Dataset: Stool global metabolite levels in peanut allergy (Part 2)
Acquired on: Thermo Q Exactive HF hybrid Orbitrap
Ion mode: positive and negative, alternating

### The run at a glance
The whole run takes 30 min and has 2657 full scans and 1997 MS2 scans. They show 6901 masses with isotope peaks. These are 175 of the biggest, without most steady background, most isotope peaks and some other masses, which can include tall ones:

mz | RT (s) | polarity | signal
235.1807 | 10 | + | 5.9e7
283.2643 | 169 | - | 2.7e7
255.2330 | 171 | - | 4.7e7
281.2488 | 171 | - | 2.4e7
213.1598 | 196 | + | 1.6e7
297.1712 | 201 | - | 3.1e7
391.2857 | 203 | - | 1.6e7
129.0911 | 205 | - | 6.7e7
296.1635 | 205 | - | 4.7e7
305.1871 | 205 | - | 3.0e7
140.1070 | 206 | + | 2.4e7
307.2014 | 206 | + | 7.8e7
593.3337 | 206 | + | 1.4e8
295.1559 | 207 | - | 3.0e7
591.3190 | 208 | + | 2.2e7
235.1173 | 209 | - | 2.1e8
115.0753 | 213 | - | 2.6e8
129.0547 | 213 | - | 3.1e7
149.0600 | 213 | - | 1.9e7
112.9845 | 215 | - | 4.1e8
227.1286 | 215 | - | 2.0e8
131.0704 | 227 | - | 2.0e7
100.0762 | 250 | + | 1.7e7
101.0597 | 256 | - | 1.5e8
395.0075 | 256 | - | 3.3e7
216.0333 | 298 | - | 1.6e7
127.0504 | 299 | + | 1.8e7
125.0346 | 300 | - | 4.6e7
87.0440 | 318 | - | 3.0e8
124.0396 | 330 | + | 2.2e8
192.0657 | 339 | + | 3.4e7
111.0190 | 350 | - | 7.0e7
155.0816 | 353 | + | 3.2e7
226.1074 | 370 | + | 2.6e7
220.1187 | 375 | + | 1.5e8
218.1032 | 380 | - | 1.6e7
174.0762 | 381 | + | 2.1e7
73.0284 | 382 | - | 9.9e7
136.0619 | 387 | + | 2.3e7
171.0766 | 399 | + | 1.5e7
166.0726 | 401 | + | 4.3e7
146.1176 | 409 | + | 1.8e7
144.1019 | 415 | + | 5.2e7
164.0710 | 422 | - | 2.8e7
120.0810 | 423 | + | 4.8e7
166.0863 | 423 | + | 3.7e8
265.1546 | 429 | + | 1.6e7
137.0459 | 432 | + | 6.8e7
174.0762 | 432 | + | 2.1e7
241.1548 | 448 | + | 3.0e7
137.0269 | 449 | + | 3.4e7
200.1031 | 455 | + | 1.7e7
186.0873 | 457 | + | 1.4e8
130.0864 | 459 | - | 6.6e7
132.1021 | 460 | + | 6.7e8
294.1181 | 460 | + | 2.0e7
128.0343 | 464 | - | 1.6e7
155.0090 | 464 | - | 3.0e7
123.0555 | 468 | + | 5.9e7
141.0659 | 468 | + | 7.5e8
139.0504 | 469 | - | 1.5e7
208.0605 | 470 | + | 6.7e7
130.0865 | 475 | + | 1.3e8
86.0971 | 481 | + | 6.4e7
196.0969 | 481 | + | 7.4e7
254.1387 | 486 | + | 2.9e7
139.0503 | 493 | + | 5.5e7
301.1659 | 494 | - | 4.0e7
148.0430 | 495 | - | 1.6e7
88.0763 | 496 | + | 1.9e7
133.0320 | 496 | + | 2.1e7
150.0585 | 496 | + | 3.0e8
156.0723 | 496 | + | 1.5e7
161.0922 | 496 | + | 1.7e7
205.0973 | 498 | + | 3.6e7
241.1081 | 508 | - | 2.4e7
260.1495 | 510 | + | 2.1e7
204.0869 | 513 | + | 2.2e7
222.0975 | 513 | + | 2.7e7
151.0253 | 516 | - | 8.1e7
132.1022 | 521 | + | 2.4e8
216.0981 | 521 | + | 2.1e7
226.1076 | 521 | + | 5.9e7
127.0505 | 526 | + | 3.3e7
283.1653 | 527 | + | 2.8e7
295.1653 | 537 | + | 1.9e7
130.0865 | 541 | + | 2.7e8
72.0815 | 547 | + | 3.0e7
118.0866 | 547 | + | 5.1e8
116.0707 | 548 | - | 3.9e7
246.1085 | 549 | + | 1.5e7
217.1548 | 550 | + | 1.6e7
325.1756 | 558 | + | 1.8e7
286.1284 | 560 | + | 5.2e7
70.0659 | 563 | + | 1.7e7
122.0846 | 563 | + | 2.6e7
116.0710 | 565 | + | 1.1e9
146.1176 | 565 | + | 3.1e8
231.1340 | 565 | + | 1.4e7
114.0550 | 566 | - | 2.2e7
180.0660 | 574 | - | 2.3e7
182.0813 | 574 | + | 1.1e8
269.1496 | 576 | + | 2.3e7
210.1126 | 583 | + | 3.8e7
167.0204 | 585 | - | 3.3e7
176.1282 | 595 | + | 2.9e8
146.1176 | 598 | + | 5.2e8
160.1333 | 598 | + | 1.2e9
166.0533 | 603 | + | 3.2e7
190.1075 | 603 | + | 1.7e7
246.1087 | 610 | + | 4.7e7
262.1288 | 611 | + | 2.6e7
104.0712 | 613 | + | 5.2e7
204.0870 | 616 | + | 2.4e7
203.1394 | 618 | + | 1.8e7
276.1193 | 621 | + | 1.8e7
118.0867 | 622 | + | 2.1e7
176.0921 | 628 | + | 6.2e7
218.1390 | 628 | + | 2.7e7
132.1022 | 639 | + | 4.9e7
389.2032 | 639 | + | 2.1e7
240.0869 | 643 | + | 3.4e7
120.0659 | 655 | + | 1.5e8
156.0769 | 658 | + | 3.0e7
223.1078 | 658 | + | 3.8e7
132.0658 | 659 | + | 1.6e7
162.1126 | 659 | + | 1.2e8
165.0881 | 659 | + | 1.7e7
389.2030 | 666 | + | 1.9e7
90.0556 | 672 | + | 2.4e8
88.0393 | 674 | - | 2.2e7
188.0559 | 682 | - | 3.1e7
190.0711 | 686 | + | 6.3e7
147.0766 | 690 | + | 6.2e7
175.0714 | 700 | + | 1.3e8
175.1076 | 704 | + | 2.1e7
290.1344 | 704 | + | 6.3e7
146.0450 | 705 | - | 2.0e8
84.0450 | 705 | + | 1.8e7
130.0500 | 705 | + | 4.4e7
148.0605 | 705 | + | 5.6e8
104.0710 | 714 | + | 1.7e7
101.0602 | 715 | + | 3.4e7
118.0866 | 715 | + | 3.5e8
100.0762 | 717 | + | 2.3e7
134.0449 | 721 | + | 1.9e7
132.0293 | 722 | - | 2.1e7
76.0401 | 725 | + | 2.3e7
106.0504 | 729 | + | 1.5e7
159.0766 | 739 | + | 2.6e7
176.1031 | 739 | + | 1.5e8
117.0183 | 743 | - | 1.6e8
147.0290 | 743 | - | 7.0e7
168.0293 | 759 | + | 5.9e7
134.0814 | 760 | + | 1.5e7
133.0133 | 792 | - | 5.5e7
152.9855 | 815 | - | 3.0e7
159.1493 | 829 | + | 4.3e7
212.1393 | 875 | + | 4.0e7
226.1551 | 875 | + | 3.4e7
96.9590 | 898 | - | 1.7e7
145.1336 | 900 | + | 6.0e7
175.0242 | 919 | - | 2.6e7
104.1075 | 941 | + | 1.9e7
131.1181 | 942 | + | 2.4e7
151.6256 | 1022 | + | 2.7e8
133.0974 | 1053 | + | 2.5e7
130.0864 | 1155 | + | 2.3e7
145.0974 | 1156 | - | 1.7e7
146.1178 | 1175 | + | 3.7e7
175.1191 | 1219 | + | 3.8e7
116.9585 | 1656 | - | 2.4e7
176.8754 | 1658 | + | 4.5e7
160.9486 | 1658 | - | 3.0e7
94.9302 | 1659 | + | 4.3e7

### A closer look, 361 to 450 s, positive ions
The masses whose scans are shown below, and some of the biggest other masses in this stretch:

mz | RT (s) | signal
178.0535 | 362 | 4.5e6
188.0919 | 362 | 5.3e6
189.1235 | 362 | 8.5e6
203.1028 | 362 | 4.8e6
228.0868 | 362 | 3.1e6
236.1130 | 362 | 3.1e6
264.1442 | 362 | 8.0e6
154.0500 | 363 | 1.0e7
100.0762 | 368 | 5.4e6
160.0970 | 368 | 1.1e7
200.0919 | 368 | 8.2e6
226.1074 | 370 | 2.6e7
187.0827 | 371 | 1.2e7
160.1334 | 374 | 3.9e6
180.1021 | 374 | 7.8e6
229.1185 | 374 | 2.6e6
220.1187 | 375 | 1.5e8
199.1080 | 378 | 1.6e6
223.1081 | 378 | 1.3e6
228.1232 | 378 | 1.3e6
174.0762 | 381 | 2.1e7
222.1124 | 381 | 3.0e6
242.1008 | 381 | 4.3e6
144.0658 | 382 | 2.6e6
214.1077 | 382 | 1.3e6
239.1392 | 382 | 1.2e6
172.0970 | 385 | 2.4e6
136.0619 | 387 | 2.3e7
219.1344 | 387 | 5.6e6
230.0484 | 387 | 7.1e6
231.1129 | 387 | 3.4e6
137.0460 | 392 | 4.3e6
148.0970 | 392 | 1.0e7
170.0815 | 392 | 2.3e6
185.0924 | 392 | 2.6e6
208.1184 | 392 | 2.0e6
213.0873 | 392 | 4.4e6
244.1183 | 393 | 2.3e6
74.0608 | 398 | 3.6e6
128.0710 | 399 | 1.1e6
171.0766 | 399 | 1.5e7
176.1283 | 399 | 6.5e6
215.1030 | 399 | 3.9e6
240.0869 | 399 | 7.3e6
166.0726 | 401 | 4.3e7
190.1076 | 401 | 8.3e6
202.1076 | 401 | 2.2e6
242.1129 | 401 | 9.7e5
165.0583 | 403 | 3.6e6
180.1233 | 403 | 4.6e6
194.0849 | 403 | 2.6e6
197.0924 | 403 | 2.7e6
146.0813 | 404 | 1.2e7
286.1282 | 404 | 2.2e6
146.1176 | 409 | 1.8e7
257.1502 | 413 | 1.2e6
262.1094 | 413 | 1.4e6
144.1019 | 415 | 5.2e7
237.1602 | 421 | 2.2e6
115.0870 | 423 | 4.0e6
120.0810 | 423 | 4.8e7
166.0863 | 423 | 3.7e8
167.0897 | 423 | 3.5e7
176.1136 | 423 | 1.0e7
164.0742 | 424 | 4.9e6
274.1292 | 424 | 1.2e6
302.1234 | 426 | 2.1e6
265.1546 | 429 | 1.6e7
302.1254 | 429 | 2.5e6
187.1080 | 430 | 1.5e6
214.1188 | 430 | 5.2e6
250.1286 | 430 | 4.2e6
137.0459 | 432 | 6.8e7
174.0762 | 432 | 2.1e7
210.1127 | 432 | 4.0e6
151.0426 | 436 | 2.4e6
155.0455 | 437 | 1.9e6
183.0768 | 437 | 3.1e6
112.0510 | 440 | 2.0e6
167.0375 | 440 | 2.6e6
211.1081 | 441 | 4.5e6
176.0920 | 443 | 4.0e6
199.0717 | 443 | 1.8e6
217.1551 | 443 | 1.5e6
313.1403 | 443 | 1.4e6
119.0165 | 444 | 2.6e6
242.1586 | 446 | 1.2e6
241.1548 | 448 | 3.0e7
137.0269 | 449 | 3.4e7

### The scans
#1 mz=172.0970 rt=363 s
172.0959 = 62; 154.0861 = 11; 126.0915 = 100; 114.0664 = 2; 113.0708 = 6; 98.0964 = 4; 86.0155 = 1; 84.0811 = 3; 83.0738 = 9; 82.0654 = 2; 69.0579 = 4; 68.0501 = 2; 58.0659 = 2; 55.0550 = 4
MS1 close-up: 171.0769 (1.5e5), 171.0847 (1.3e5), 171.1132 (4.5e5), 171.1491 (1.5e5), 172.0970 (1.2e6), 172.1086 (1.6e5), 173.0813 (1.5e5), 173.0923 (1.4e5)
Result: C8H14NO3+; most likely C8H13NO3 as [M+H]+. No structure assigned.
Peak assignments: m/z 55.0550 C4H7+ loss of C4H7NO3; m/z 98.0964 C6H12N+ loss of C2H2O3; m/z 126.0915 C7H12NO+ loss of CH2O2; m/z 154.0861 C8H12NO2+ loss of H2O; m/z 172.0959 precursor

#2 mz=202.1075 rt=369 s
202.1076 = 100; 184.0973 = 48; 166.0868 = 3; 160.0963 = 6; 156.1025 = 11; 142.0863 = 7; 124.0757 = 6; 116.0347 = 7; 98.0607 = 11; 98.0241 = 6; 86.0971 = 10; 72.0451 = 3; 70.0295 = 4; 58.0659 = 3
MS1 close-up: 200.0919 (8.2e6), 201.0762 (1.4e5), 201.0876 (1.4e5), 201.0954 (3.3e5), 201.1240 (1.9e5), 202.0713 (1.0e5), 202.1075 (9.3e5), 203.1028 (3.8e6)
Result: Ion formula C9H16NO4+; adduct and structure open.
Peak assignments: m/z 58.0659 C3H8N+ loss of C6H8O4; m/z 70.0295 C3H4NO+ loss of C6H12O3; m/z 72.0451 C3H6NO+ loss of C6H10O3; m/z 86.0971 C5H12N+ loss of C4H4O4; m/z 98.0241 C4H4NO2+ loss of C5H12O2; m/z 98.0607 C5H8NO+ loss of C4H8O3; m/z 116.0347 C4H6NO3+ loss of C5H10O; m/z 124.0757 C7H10NO+ loss of C2H6O3; m/z 142.0863 C7H12NO2+ loss of C2H4O2; m/z 156.1025 C8H14NO2+ loss of CH2O2; m/z 160.0963 C7H14NO3+ loss of C2H2O; m/z 166.0868 C9H12NO2+ loss of 2 H2O; m/z 184.0973 C9H14NO3+ loss of H2O; m/z 202.1076 precursor

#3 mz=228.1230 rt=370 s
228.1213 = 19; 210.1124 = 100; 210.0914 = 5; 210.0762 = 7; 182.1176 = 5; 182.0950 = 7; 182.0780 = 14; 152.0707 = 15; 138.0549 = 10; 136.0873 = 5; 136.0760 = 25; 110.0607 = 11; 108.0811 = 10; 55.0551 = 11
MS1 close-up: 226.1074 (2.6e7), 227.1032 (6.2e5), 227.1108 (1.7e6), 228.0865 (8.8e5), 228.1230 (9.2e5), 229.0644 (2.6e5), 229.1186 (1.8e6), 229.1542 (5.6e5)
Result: C11H18NO4+; most likely C11H17NO4 as [M+H]+. No structure assigned. The spectrum may be mixed.
Peak assignments: m/z 55.0551 C4H7+ loss of C7H11NO4; m/z 108.0811 C7H10N+ loss of C4H8O4; m/z 110.0607 C6H8NO+ loss of C5H10O3; m/z 136.0760 C8H10NO+ loss of C3H8O3; m/z 138.0549 C7H8NO2+ loss of C4H10O2; m/z 152.0707 C8H10NO2+ loss of C3H8O2; m/z 182.1176 C10H16NO2+ loss of CH2O2; m/z 210.1124 C11H16NO3+ loss of H2O; m/z 228.1213 precursor

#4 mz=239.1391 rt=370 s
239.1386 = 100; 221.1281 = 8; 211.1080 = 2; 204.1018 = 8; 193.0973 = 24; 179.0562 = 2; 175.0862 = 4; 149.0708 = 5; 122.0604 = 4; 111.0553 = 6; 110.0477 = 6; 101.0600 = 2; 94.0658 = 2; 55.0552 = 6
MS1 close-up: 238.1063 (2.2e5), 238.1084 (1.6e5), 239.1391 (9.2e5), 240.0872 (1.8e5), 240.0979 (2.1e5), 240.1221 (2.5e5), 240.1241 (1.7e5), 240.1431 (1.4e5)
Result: Best ion formula, uncertain: C12H19N2O3+.
Peak assignments: m/z 55.0552 C4H7+ loss of C8H12N2O3; m/z 94.0658 C6H8N+ loss of C6H11NO3; m/z 101.0600 C5H9O2+ loss of C7H10N2O; m/z 110.0477 C5H6N2O+•; m/z 111.0553 C5H7N2O+ loss of C7H12O2; m/z 122.0604 C7H8NO+ loss of C5H11NO2; m/z 149.0708 C8H9N2O+ loss of C4H10O2; m/z 175.0862 C10H11N2O+; m/z 193.0973 C10H13N2O2+ loss of C2H6O; m/z 204.1018 C12H14NO2+ loss of H2O + NH3; m/z 211.1080 C10H15N2O3+ loss of C2H4; m/z 221.1281 C12H17N2O2+ loss of H2O; m/z 239.1386 precursor

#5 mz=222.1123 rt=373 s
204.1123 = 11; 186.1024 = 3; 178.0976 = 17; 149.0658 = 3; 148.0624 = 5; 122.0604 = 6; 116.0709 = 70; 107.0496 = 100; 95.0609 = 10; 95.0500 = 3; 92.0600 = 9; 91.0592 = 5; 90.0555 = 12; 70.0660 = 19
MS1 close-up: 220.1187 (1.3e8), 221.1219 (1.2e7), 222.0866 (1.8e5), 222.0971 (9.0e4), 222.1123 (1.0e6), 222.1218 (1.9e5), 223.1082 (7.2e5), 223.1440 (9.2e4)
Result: C12H16NO3+; most likely C12H15NO3 as [M+H]+. No structure assigned. Likely class: Carboxylic acids and derivatives.
Peak assignments: m/z 70.0660 C4H8N+ loss of C8H8O3; m/z 90.0555 C3H8NO2+ loss of C9H8O; m/z 107.0496 C7H7O+ loss of C5H9NO2; m/z 116.0709 C5H10NO2+ loss of C7H6O; m/z 122.0604 C7H8NO+ loss of C5H8O2

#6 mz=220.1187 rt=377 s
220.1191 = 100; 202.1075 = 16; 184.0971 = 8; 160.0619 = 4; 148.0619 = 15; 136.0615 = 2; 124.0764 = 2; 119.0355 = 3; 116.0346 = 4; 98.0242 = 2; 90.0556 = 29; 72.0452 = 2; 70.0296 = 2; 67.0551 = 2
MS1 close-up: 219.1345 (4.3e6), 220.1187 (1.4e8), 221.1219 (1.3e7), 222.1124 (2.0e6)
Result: [M+H]+ of C9H17NO5, probably pantothenic acid, CC(C)(CO)C(O)C(=O)NCCC(=O)O.
Peak assignments: m/z 67.0551 C5H7+ loss of C4H11NO5; m/z 70.0296 C3H4NO+ loss of C6H14O4; m/z 72.0452 C3H6NO+ loss of C6H12O4; m/z 90.0556 C3H8NO2+ loss of C6H10O3; m/z 98.0242 C4H4NO2+; m/z 116.0346 C4H6NO3+ loss of C5H12O2; m/z 124.0764 C7H10NO+; m/z 136.0615 C4H10NO4+ loss of C5H8O; m/z 184.0971 C9H14NO3+ loss of 2 H2O; m/z 202.1075 C9H16NO4+ loss of H2O; m/z 220.1191 precursor
Ranked candidates for C9H17NO5 [M+H]+: pantothenic acid, CC(C)(CO)C(O)C(=O)NCCC(=O)O 83%; something else 17%

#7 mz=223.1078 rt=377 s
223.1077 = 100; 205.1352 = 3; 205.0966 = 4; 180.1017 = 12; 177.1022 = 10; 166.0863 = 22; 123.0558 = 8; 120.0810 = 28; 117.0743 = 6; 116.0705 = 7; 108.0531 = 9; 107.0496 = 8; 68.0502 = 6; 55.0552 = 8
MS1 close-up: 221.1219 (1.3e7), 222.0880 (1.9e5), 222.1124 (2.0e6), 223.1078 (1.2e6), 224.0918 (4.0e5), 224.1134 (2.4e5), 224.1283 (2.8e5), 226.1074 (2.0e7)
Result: C11H15N2O3+; most likely C11H14N2O3 as [M+H]+. No structure assigned.
Peak assignments: m/z 55.0552 C4H7+ loss of C7H8N2O3; m/z 68.0502 C4H6N+ loss of C7H9NO3; m/z 107.0496 C7H7O+ loss of C4H8N2O2; m/z 116.0705 C5H10NO2+ loss of C6H5NO; m/z 120.0810 C8H10N+ loss of C3H5NO3; m/z 123.0558 C6H7N2O+ loss of C5H8O2; m/z 166.0863 C9H12NO2+ loss of C2H3NO; m/z 177.1022 C10H13N2O+ loss of CH2O2; m/z 180.1017 C10H14NO2+ loss of HNCO; m/z 205.0966 C11H13N2O2+ loss of H2O; m/z 223.1077 precursor
Ranked candidates for C11H14N2O3 [M+H]+: 3-methyl-2-[(pyridin-3-yl)formamido]butanoic acid, CC(C)C(NC(=O)c1cccnc1)C(=O)O 7%; Glycyl-phenylalanine, NCC(=O)NC(Cc1ccccc1)C(=O)O 5%; something else 88%

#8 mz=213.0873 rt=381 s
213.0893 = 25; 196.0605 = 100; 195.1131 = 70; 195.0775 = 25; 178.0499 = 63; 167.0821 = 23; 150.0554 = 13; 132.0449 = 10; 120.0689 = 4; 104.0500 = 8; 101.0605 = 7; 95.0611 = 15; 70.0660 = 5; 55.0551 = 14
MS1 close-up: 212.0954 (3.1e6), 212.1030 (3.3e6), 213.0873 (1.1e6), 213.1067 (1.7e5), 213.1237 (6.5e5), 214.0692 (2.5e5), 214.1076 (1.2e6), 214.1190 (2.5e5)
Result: Ion formula C9H13N2O4+; adduct and structure open.
Peak assignments: m/z 55.0551 C4H7+ loss of C5H6N2O4; m/z 70.0660 C4H8N+ loss of C5H5NO4; m/z 95.0611 C5H7N2+ loss of C4H6O4; m/z 101.0605 C5H9O2+ loss of C4H4N2O2; m/z 104.0500 C7H6N+ loss of C2H7NO4; m/z 132.0449 C8H6NO+; m/z 150.0554 C8H8NO2+ loss of CH5NO2; m/z 167.0821 C8H11N2O2+ loss of CH2O2; m/z 178.0499 C9H8NO3+ loss of H2O + NH3; m/z 195.0775 C9H11N2O3+ loss of H2O; m/z 196.0605 C9H10NO4+ loss of NH3; m/z 213.0893 precursor

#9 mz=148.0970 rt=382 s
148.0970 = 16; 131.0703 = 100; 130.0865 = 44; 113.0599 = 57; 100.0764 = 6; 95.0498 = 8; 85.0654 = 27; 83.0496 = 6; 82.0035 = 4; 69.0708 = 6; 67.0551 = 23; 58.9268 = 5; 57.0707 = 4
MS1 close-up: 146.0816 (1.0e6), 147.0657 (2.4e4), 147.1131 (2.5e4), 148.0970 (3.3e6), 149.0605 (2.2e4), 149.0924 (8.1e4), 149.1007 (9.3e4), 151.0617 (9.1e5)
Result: Ion formula C6H14NO3+; adduct and structure open.
Peak assignments: m/z 57.0707 C4H9+ loss of C2H5NO3; m/z 67.0551 C5H7+; m/z 69.0708 C5H9+ loss of CH5NO3; m/z 83.0496 C5H7O+; m/z 85.0654 C5H9O+ loss of CH5NO2; m/z 95.0498 C6H7O+ loss of 2 H2O + NH3; m/z 113.0599 C6H9O2+ loss of H2O + NH3; m/z 131.0703 C6H11O3+ loss of NH3; m/z 148.0970 precursor

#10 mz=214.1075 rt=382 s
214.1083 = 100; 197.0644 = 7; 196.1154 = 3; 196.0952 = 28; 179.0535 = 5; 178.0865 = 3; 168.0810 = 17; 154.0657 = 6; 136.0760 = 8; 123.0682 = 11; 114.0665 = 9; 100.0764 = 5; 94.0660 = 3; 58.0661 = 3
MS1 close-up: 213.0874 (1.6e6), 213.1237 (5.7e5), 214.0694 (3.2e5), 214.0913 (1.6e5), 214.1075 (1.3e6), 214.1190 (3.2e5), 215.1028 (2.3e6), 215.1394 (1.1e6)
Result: Ion formula C10H16NO4+; adduct and structure open. A better scan would help confirm this.

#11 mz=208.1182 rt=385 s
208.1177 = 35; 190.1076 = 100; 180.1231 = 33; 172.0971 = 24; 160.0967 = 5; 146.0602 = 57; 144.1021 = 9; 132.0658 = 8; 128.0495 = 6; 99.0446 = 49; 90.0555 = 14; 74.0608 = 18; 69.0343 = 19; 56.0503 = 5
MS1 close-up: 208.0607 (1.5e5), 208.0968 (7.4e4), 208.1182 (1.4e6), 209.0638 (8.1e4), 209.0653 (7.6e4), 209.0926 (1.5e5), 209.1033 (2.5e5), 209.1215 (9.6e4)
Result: C8H18NO5+; most likely C8H17NO5 as [M+H]+. No structure assigned.
Peak assignments: m/z 56.0503 C3H6N+ loss of C5H12O5; m/z 69.0343 C4H5O+; m/z 74.0608 C3H8NO+ loss of C5H10O4; m/z 90.0555 C3H8NO2+ loss of C5H10O3; m/z 99.0446 C5H7O2+; m/z 132.0658 C5H10NO3+ loss of C3H8O2; m/z 144.1021 C7H14NO2+ loss of CH2O2 + H2O; m/z 160.0967 C7H14NO3+ loss of CH4O2; m/z 172.0971 C8H14NO3+ loss of 2 H2O; m/z 180.1231 C7H18NO4+ loss of CO; m/z 190.1076 C8H16NO4+ loss of H2O; m/z 208.1177 precursor

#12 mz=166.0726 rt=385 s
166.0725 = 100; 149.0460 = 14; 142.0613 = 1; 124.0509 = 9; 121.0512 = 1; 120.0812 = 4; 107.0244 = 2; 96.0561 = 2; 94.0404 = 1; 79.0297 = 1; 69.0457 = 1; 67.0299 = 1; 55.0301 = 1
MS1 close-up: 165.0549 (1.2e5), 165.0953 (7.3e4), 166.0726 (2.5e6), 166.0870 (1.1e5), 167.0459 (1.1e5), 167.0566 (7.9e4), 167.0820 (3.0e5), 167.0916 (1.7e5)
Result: Neutral formula C6H7N5O ([M+H]+); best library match 7-MeG, SMILES Cn1cnc2[nH]c(=N)nc(O)c21. Class: Organoheterocyclic compounds > Imidazopyrimidines.
Peak assignments: m/z 55.0301 C2H3N2+ loss of C4H5N3O; m/z 67.0299 C3H3N2+ loss of C3H5N3O; m/z 69.0457 C3H5N2+ loss of C3H3N3O; m/z 79.0297 C4H3N2+ loss of C2H5N3O; m/z 94.0404 C4H4N3+ loss of C2H4N2O; m/z 96.0561 C4H6N3+ loss of C2H2N2O; m/z 107.0244 C5H3N2O+ loss of CH5N3; m/z 121.0512 C5H5N4+ loss of CH3NO; m/z 124.0509 C5H6N3O+ loss of CH2N2; m/z 149.0460 C6H5N4O+ loss of NH3; m/z 166.0725 precursor

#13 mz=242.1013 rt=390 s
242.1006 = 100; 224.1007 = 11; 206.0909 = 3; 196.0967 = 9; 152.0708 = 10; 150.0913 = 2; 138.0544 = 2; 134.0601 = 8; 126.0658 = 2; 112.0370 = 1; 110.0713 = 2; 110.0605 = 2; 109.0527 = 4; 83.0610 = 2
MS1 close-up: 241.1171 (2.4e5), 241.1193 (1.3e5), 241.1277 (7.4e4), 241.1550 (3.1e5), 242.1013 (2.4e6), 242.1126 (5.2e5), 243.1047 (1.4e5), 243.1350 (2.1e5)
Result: This mass peaks at the same time as that of scan 6, and the two masses fit one molecule, C9H17NO5, as [M+H]+ there and [M+Na]+ here. That would make the ion C9H17NNaO5+.
Peak assignments: m/z 109.0527 C6H7NO+•; m/z 110.0605 C6H8NO+; m/z 112.0370 C3H7NNaO2+ loss of C6H10O3; m/z 134.0601 C8H8NO+; m/z 138.0544 C7H8NO2+; m/z 150.0913 C9H12NO+; m/z 152.0708 C8H10NO2+; m/z 242.1006 precursor

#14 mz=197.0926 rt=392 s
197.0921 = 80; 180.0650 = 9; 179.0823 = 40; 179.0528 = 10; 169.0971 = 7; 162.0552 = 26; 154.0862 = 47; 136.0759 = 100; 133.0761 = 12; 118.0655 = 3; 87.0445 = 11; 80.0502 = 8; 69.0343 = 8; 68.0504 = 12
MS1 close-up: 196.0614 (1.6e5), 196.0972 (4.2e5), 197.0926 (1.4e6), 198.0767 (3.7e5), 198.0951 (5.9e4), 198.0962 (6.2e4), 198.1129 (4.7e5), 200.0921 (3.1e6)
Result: C9H13N2O3+; most likely C9H12N2O3 as [M+H]+. No structure assigned.
Peak assignments: m/z 68.0504 C4H6N+ loss of C5H7NO3; m/z 69.0343 C4H5O+ loss of C5H8N2O2; m/z 80.0502 C5H6N+ loss of C4H7NO3; m/z 87.0445 C4H7O2+ loss of C5H6N2O; m/z 133.0761 C8H9N2+ loss of CH2O2 + H2O; m/z 136.0759 C8H10NO+ loss of CH3NO2; m/z 154.0862 C8H12NO2+ loss of HNCO; m/z 162.0552 C9H8NO2+ loss of H2O + NH3; m/z 169.0971 C8H13N2O2+ loss of CO; m/z 179.0823 C9H11N2O2+ loss of H2O; m/z 180.0650 C9H10NO3+ loss of NH3; m/z 197.0921 precursor
Ranked candidates for C9H12N2O3 [M+H]+: NC(=O)c1ccn(CCCC(=O)O)c1 (in silico) 10%; NC(=O)c1cccn1CCCC(=O)O (in silico) 4%; something else 86%

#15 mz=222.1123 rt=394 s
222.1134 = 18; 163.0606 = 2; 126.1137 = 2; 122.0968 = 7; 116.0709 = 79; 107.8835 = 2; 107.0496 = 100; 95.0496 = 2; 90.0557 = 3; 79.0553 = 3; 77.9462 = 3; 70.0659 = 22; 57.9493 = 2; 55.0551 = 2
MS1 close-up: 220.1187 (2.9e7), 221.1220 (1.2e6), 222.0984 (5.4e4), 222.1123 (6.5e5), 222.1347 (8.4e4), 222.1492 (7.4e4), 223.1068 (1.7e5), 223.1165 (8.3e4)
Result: C12H16NO3+; most likely C12H15NO3 as [M+H]+. No structure assigned. Likely class: Carboxylic acids and derivatives.
Peak assignments: m/z 70.0659 C4H8N+ loss of C8H8O3; m/z 107.0496 C7H7O+ loss of C5H9NO2; m/z 116.0709 C5H10NO2+ loss of C7H6O; m/z 122.0968 C8H12N+ loss of C4H4O3; m/z 222.1134 precursor

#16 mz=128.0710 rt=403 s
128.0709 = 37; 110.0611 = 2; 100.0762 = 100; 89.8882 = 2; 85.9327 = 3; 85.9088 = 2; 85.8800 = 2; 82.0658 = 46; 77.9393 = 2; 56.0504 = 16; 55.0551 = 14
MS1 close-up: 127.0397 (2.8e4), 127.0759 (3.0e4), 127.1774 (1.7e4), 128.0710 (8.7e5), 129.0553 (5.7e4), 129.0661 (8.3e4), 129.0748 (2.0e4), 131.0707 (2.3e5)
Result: Ion formula C6H10NO2+; adduct and structure open.
Peak assignments: m/z 55.0551 C4H7+ loss of C2H3NO2; m/z 56.0504 C3H6N+ loss of C3H4O2; m/z 82.0658 C5H8N+ loss of CH2O2; m/z 100.0762 C5H10NO+ loss of CO; m/z 128.0709 precursor

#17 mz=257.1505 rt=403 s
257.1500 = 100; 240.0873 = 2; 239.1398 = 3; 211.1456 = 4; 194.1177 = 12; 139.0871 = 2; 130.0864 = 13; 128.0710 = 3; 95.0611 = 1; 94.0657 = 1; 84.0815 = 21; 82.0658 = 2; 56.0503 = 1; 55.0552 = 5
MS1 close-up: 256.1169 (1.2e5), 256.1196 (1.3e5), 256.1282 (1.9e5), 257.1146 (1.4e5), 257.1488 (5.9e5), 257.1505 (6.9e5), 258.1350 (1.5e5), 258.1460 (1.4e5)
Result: C12H21N2O4+; most likely C12H20N2O4 as [M+H]+. No structure assigned. Likely class: Carboxylic acids and derivatives. The spectrum may be mixed.
Peak assignments: m/z 55.0552 C4H7+; m/z 56.0503 C3H6N+; m/z 82.0658 C5H8N+ loss of C7H13NO4; m/z 84.0815 C5H10N+ loss of C7H11NO4; m/z 94.0657 C6H8N+ loss of C6H13NO4; m/z 95.0611 C5H7N2+ loss of C7H14O4; m/z 128.0710 C6H10NO2+ loss of C6H11NO2; m/z 130.0864 C6H12NO2+ loss of C6H9NO2; m/z 139.0871 C7H11N2O+ loss of C5H10O3; m/z 194.1177 C11H16NO2+ loss of CH5NO2; m/z 239.1398 C12H19N2O3+ loss of H2O; m/z 257.1500 precursor

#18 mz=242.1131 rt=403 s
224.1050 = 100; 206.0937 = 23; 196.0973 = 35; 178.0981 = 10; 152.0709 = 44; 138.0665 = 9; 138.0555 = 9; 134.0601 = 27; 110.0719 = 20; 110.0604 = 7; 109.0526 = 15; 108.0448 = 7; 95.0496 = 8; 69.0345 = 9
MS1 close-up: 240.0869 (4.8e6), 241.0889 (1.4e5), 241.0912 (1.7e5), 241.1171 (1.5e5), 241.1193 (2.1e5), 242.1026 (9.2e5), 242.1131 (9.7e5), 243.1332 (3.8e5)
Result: Small ions: 152.0709 C8H10NO2+, 138.0665 C6H8N3O+, 138.0555 C7H8NO2+, 110.0604 C6H8NO+, 108.0448 C6H6NO+, 95.0496 C6H7O+. No confident formula. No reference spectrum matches. The spectrum may be mixed.

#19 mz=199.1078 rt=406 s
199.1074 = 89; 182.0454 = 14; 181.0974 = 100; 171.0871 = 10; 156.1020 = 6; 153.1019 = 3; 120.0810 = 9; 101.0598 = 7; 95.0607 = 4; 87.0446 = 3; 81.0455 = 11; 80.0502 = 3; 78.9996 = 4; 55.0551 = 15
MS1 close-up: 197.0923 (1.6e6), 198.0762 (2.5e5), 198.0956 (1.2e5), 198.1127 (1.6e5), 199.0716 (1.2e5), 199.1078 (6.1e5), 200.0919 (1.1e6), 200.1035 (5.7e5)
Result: Ion formula C9H15N2O3+; adduct and structure open.
Peak assignments: m/z 55.0551 C4H7+ loss of C5H8N2O3; m/z 81.0455 C4H5N2+ loss of C5H10O3; m/z 101.0598 C5H9O2+ loss of C4H6N2O; m/z 120.0810 C8H10N+ loss of CH5NO3; m/z 156.1020 C8H14NO2+ loss of HNCO; m/z 181.0974 C9H13N2O2+ loss of H2O; m/z 199.1074 precursor

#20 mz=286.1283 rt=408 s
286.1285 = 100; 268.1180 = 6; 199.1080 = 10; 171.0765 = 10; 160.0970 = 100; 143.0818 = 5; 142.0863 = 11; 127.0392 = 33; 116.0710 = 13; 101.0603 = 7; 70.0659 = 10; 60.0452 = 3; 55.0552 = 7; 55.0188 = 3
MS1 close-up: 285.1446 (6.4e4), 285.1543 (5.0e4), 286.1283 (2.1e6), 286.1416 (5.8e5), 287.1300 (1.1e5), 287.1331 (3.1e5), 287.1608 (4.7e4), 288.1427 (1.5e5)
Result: Level 4: C13H19NO6 | [M+H]+.
Peak assignments: m/z 55.0552 C4H7+; m/z 70.0659 C4H8N+; m/z 101.0603 C5H9O2+ loss of C8H11NO4; m/z 116.0710 C5H10NO2+ loss of C8H10O4; m/z 127.0392 C6H7O3+ loss of C7H13NO3; m/z 142.0863 C7H12NO2+ loss of C6H8O4; m/z 160.0970 C7H14NO3+ loss of C6H6O3; m/z 268.1180 C13H18NO5+ loss of H2O; m/z 286.1285 precursor

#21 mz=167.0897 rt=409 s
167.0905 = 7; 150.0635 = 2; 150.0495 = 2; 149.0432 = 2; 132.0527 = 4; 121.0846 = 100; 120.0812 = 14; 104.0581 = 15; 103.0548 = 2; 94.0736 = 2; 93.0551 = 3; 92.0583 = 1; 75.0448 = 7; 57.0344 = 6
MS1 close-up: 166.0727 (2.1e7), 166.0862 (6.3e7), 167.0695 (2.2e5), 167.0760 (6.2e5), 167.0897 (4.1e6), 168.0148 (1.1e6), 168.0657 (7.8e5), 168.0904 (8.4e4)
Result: Ion formula C9H12NO2+; adduct and structure open. What was isolated is the M+1 isotope of that ion.

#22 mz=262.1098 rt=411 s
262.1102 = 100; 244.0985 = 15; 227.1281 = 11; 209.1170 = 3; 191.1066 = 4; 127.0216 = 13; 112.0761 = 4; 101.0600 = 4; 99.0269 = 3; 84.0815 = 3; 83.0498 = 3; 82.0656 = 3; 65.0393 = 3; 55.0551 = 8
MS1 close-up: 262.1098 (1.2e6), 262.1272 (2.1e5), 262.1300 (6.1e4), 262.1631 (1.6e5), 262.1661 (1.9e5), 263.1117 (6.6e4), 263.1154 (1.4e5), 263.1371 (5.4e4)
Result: Neutral losses: H2O to 244.0985. Small ions: 112.0761 C6H10NO+, 101.0600 C5H9O2+, 84.0815 C5H10N+, 83.0498 C5H7O+, 82.0656 C5H8N+, 65.0393 C5H5+. Possible markers: 84.0815 (lysine or pipecolate immonium). No confident formula. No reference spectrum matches.

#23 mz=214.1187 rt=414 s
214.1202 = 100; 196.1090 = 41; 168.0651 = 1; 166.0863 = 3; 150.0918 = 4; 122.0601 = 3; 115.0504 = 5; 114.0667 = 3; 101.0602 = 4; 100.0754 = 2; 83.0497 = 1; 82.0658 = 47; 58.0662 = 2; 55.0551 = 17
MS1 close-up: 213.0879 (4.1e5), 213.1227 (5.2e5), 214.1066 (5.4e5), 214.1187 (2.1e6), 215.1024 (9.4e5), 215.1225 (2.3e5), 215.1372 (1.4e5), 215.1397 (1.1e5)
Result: Ion formula C9H16N3O3+; adduct and structure open.
Peak assignments: m/z 55.0551 C4H7+ loss of C5H9N3O3; m/z 58.0662 C3H8N+ loss of C6H8N2O3; m/z 82.0658 C5H8N+ loss of C4H8N2O3; m/z 101.0602 C5H9O2+ loss of C4H7N3O; m/z 114.0667 C4H8N3O+ loss of C5H8O2; m/z 115.0504 C4H7N2O2+ loss of C5H9NO; m/z 122.0601 C7H8NO+ loss of C2H8N2O2; m/z 196.1090 C9H14N3O2+ loss of H2O; m/z 214.1202 precursor

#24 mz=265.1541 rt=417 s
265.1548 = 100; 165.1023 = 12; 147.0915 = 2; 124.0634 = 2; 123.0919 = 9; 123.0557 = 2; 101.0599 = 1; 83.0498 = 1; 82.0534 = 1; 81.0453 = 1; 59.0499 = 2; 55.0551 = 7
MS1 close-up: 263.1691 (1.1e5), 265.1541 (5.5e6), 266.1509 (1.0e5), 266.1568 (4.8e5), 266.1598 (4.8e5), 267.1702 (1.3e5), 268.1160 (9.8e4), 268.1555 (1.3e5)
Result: Ion formula C14H21N2O3+; adduct and structure open.
Peak assignments: m/z 55.0551 C4H7+; m/z 59.0499 C3H7O+; m/z 81.0453 C4H5N2+ loss of C10H16O3; m/z 83.0498 C5H7O+ loss of C9H14N2O2; m/z 101.0599 C5H9O2+ loss of C9H12N2O; m/z 123.0557 C6H7N2O+ loss of C8H14O2; m/z 123.0919 C7H11N2+ loss of C7H10O3; m/z 124.0634 C6H8N2O+•; m/z 147.0915 C9H11N2+ loss of C5H10O3; m/z 165.1023 C9H13N2O+ loss of C5H8O2; m/z 265.1548 precursor

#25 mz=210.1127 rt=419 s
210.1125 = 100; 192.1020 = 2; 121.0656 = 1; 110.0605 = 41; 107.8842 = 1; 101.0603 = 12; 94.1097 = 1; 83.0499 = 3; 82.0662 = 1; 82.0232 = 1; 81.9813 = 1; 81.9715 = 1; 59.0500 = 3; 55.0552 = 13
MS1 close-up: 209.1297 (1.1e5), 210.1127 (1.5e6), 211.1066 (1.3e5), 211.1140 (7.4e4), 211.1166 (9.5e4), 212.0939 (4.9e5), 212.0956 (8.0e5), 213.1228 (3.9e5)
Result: Ion formula C11H16NO3+; adduct and structure open.
Peak assignments: m/z 55.0552 C4H7+ loss of C7H9NO3; m/z 59.0500 C3H7O+ loss of C8H9NO2; m/z 83.0499 C5H7O+ loss of C6H9NO2; m/z 101.0603 C5H9O2+ loss of C6H7NO; m/z 110.0605 C6H8NO+ loss of C5H8O2; m/z 192.1020 C11H14NO2+ loss of H2O; m/z 210.1125 precursor

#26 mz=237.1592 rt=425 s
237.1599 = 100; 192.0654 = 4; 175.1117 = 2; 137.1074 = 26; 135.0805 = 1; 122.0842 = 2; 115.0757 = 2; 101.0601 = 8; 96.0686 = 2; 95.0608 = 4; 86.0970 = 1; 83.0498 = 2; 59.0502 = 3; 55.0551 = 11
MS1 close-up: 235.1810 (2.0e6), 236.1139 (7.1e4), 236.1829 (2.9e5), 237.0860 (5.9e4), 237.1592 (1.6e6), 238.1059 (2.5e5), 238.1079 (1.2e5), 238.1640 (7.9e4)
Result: Ion formula C13H21N2O2+; adduct and structure open.
Peak assignments: m/z 55.0551 C4H7+ loss of C9H14N2O2; m/z 59.0502 C3H7O+ loss of C10H14N2O; m/z 83.0498 C5H7O+ loss of C8H14N2O; m/z 95.0608 C5H7N2+ loss of C8H14O2; m/z 101.0601 C5H9O2+ loss of C8H12N2; m/z 115.0757 C6H11O2+ loss of C7H10N2; m/z 137.1074 C8H13N2+ loss of C5H8O2; m/z 175.1117 C12H15O+ loss of CH6N2O; m/z 237.1599 precursor

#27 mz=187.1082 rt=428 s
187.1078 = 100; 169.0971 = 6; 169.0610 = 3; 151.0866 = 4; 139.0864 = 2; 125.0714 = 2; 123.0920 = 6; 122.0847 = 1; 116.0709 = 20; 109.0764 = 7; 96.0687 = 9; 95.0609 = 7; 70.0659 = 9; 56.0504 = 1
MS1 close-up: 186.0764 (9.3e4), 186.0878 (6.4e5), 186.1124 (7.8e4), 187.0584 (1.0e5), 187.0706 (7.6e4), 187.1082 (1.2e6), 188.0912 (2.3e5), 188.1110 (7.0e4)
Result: C8H15N2O3+; most likely C8H14N2O3 as [M+H]+. No structure assigned.
Peak assignments: m/z 56.0504 C3H6N+ loss of C5H9NO3; m/z 70.0659 C4H8N+ loss of C4H7NO3; m/z 95.0609 C5H7N2+ loss of C3H8O3; m/z 109.0764 C6H9N2+ loss of C2H6O3; m/z 116.0709 C5H10NO2+ loss of C3H5NO; m/z 123.0920 C7H11N2+ loss of CH2O2 + H2O; m/z 125.0714 C6H9N2O+ loss of C2H6O2; m/z 139.0864 C7H11N2O+ loss of CH4O2; m/z 151.0866 C8H11N2O+ loss of 2 H2O; m/z 169.0971 C8H13N2O2+ loss of H2O; m/z 187.1078 precursor
Ranked candidates for C8H14N2O3 [M+H]+: Cn1cncc1CC(O)C(O)CO (in silico) 8%; 4-(1,2-dihydropyrazin-3-yl)butane-1,2,3-triol, OCC(O)C(O)CC1=NC=CNC1 3%; something else 89%

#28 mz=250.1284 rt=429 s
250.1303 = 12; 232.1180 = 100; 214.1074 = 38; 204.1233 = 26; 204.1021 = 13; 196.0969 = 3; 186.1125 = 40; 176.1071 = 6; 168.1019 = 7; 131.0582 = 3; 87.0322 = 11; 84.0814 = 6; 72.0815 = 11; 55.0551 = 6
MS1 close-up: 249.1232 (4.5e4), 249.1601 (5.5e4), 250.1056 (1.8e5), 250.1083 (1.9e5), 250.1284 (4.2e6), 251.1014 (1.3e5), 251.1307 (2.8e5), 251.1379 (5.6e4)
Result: C10H20NO6+; most likely C10H19NO6 as [M+H]+. No structure assigned. Likely class: Carboxylic acids and derivatives.
Peak assignments: m/z 55.0551 C4H7+ loss of C6H13NO6; m/z 72.0815 C4H10N+ loss of C6H10O6; m/z 84.0814 C5H10N+ loss of C5H10O6; m/z 168.1019 C9H14NO2+; m/z 186.1125 C9H16NO3+ loss of CH2O2 + H2O; m/z 204.1233 C9H18NO4+ loss of CH2O2; m/z 214.1074 C10H16NO4+ loss of 2 H2O; m/z 232.1180 C10H18NO5+ loss of H2O; m/z 250.1303 precursor
Ranked candidates for C10H19NO6 [M+H]+: CC(C)C(NCC1(O)OCC(O)C1O)C(=O)O (in silico) 14%; CC(C)C(NCC(=O)C(O)C(O)CO)C(=O)O 13%; O=C(O)CCCCNCC1(O)OCC(O)C1O 4%; something else 69%

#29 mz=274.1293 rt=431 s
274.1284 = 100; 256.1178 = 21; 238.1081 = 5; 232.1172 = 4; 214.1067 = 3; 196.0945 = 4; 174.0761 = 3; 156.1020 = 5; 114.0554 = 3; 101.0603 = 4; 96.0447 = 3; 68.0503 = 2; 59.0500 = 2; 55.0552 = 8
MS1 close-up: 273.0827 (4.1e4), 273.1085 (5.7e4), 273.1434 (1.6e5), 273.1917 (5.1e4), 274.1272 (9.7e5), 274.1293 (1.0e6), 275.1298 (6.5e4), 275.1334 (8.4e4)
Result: Ion formula C12H20NO6+; adduct and structure open.
Peak assignments: m/z 55.0552 C4H7+; m/z 59.0500 C3H7O+; m/z 68.0503 C4H6N+; m/z 96.0447 C5H6NO+ loss of C7H14O5; m/z 101.0603 C5H9O2+ loss of C7H11NO4; m/z 114.0554 C5H8NO2+ loss of C7H12O4; m/z 156.1020 C8H14NO2+ loss of C4H6O4; m/z 174.0761 C7H12NO4+ loss of C5H8O2; m/z 214.1067 C10H16NO4+ loss of C2H4O2; m/z 232.1172 C10H18NO5+ loss of C2H2O; m/z 238.1081 C12H16NO4+ loss of 2 H2O; m/z 256.1178 C12H18NO5+ loss of H2O; m/z 274.1284 precursor

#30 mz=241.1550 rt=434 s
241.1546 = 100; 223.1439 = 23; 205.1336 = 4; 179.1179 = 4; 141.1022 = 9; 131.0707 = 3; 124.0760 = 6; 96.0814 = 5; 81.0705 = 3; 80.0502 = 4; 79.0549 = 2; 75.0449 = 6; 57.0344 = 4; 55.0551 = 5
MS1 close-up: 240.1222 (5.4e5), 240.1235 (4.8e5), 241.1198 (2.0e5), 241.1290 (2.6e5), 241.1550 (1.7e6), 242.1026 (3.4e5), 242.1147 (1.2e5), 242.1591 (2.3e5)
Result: C12H21N2O3+; most likely C12H20N2O3 as [M+H]+. No structure assigned.
Peak assignments: m/z 55.0551 C4H7+ loss of C8H14N2O3; m/z 57.0344 C3H5O+ loss of C9H16N2O2; m/z 75.0449 C3H7O2+ loss of C9H14N2O; m/z 79.0549 C6H7+ loss of C6H14N2O3; m/z 80.0502 C5H6N+ loss of C7H15NO3; m/z 81.0705 C6H9+ loss of C6H12N2O3; m/z 96.0814 C6H10N+ loss of C6H11NO3; m/z 124.0760 C7H10NO+ loss of C5H11NO2; m/z 131.0707 C6H11O3+ loss of C6H10N2; m/z 141.1022 C7H13N2O+ loss of C5H8O2; m/z 179.1179 C10H15N2O+ loss of C2H6O2; m/z 205.1336 C12H17N2O+ loss of 2 H2O; m/z 223.1439 C12H19N2O2+ loss of H2O; m/z 241.1546 precursor
Ranked candidates for C12H20N2O3 [M+H]+: O=C(O)CCCCN1CCCC2C(=O)NCC21 33%; something else 67%

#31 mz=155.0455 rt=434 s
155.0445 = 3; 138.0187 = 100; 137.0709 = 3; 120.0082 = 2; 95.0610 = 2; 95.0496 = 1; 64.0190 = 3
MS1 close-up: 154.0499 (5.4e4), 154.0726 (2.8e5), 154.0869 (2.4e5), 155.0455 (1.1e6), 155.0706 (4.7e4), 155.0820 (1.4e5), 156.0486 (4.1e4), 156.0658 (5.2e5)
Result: Ion formula C6H7N2O3+; adduct and structure open.
Peak assignments: m/z 138.0187 C6H4NO3+ loss of NH3; m/z 155.0445 precursor

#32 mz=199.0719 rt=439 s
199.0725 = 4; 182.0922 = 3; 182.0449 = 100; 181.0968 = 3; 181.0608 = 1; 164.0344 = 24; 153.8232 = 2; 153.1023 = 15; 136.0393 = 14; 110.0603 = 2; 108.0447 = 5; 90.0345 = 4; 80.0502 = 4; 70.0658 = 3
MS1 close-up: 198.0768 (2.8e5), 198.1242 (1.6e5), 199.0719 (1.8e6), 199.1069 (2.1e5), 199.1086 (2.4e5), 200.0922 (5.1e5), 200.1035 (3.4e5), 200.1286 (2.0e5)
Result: C8H11N2O4+; most likely C8H10N2O4 as [M+H]+. No structure assigned.
Peak assignments: m/z 108.0447 C6H6NO+ loss of C2H5NO3; m/z 136.0393 C7H6NO2+ loss of CH5NO2; m/z 164.0344 C8H6NO3+ loss of H2O + NH3; m/z 182.0449 C8H8NO4+ loss of NH3; m/z 199.0725 precursor
Ranked candidates for C8H10N2O4 [M+H]+: 4-(2-aminoethyl)-5-nitrobenzene-1,2-diol, NCCc1cc(O)c(O)cc1[N+](=O)[O-] 27%; 4-(2-aminoethyl)-3-nitrobenzene-1,2-diol, NCCc1ccc(O)c(O)c1[N+](=O)[O-] 7%; 5-(2-aminoethyl)-3-nitrobenzene-1,2-diol, NCCc1cc(O)c(O)c([N+](=O)[O-])c1 4%; something else 62%

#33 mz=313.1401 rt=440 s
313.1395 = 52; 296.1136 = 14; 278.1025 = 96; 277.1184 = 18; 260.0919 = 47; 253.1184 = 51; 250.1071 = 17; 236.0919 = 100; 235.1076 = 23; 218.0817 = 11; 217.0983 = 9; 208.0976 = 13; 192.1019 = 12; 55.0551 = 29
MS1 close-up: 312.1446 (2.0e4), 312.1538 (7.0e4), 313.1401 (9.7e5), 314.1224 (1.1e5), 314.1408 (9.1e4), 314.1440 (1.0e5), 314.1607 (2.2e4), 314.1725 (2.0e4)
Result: C14H21N2O6+; most likely C14H20N2O6 as [M+H]+. No structure assigned.
Peak assignments: m/z 55.0551 C4H7+; m/z 192.1019 C11H14NO2+ loss of C3H7NO4; m/z 208.0976 C11H14NO3+ loss of C3H7NO3; m/z 217.0983 C12H13N2O2+; m/z 218.0817 C12H12NO3+; m/z 235.1076 C12H15N2O3+ loss of C2H6O3; m/z 236.0919 C12H14NO4+ loss of C2H7NO2; m/z 250.1071 C13H16NO4+ loss of CH5NO2; m/z 253.1184 C12H17N2O4+ loss of C2H4O2; m/z 260.0919 C14H14NO4+ loss of 2 H2O + NH3; m/z 277.1184 C14H17N2O4+ loss of 2 H2O; m/z 278.1025 C14H16NO5+ loss of H2O + NH3; m/z 296.1136 C14H18NO6+ loss of NH3; m/z 313.1395 precursor

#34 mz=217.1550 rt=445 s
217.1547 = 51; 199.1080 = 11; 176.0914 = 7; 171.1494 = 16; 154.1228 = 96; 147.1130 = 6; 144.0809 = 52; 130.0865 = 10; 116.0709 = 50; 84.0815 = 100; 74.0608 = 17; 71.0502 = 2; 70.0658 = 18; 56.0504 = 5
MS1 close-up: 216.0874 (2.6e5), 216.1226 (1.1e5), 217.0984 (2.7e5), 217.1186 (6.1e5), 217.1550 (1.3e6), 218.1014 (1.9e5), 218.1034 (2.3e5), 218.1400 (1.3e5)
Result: C10H21N2O3+; most likely C10H20N2O3 as [M+H]+. No structure assigned. Likely class: Carboxylic acids and derivatives.
Peak assignments: m/z 56.0504 C3H6N+ loss of C7H15NO3; m/z 70.0658 C4H8N+ loss of C6H13NO3; m/z 74.0608 C3H8NO+ loss of C7H13NO2; m/z 84.0815 C5H10N+ loss of C5H11NO3; m/z 116.0709 C5H10NO2+ loss of C5H11NO; m/z 130.0865 C6H12NO2+ loss of C4H9NO; m/z 147.1130 C6H15N2O2+ loss of C4H6O; m/z 154.1228 C9H16NO+ loss of CH5NO2; m/z 171.1494 C9H19N2O+ loss of CH2O2; m/z 217.1547 precursor

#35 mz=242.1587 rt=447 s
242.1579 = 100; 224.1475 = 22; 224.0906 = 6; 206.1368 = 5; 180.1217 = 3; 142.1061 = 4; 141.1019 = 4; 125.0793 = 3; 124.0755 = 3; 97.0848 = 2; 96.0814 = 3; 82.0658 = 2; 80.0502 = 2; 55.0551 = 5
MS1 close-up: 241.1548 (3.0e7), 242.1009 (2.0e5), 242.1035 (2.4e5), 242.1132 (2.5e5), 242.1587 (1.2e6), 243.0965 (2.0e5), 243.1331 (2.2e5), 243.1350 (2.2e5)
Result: Neutral losses: H2O to 224.1475, 2 H2O to 206.1368. Small ions: 96.0814 C6H10N+, 82.0658 C5H8N+, 80.0502 C5H6N+, 55.0551 C4H7+. Formula candidates: C13H24NOS+, score 0.13. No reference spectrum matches.

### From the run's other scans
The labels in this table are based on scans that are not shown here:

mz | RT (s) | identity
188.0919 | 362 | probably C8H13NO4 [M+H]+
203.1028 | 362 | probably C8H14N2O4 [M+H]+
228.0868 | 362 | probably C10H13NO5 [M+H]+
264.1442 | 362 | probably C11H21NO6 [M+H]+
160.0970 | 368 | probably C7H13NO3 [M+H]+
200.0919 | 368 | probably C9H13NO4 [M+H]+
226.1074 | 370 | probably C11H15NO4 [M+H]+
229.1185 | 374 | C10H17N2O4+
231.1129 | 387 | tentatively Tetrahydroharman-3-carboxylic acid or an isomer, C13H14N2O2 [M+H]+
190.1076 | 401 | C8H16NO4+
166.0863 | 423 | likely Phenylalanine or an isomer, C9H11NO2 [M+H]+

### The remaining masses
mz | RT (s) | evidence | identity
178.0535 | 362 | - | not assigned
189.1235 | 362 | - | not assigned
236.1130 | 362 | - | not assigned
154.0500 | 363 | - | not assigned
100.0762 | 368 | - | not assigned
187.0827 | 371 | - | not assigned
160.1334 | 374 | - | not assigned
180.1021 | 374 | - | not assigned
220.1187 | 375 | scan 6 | likely pantothenic acid, C9H17NO5 [M+H]+
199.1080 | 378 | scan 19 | C9H15N2O3+
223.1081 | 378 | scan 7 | probably C11H14N2O3 [M+H]+
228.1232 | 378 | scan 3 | probably C11H17NO4 [M+H]+ (the spectrum may be mixed)
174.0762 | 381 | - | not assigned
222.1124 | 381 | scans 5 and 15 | probably C12H15NO3 [M+H]+
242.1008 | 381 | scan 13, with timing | probably [M+Na]+ of the molecule that gives 220.1187 (likely pantothenic acid)
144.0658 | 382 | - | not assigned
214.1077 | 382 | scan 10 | probably C10H16NO4+
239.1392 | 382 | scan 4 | tentatively C12H19N2O3+
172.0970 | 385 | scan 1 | probably C8H13NO3 [M+H]+
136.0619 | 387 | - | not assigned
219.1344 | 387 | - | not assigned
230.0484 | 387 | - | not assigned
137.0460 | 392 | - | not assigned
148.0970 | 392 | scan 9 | C6H14NO3+
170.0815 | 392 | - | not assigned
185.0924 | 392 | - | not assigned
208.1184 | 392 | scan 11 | probably C8H17NO5 [M+H]+
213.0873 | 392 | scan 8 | C9H13N2O4+
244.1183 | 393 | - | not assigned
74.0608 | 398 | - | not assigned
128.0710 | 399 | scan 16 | C6H10NO2+
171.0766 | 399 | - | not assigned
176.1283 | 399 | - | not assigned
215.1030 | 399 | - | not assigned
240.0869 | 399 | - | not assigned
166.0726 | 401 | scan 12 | putatively 7-MeG, C6H7N5O [M+H]+
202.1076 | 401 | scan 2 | C9H16NO4+
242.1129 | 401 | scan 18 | not assigned
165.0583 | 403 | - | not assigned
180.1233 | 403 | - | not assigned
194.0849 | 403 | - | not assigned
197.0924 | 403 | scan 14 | probably C9H12N2O3 [M+H]+
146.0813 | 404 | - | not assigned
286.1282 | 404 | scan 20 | probably C13H19NO6 [M+H]+
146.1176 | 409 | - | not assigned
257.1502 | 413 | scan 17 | probably C12H20N2O4 [M+H]+ (the spectrum may be mixed)
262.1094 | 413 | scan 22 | not assigned
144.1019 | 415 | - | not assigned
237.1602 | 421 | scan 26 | C13H21N2O2+
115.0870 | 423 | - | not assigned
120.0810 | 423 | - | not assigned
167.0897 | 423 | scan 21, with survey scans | probably an isotope peak of 166.0863
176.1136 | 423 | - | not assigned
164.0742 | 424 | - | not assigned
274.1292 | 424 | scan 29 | C12H20NO6+
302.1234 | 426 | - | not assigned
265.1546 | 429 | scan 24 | C14H21N2O3+
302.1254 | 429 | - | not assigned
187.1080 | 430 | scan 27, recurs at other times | probably C8H14N2O3 [M+H]+ (perhaps background, or a peak's tail)
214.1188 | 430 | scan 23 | C9H16N3O3+
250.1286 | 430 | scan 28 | probably C10H19NO6 [M+H]+
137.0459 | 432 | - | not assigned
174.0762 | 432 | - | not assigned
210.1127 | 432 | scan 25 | C11H16NO3+
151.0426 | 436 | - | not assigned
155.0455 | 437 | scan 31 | C6H7N2O3+
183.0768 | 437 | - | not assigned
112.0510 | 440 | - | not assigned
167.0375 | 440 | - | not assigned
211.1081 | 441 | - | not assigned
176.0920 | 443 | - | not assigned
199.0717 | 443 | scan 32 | probably C8H10N2O4 [M+H]+
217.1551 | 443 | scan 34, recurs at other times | probably C10H20N2O3 [M+H]+ (perhaps background, or a peak's tail)
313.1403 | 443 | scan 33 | probably C14H20N2O6 [M+H]+
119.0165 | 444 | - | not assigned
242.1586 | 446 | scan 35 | not assigned
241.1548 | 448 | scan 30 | probably C12H20N2O3 [M+H]+
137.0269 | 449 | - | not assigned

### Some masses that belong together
- At 375 s, 2 masses probably come from one molecule, likely pantothenic acid (C9H17NO5): 220.1187 [M+H]+ and 242.1008 [M+Na]+.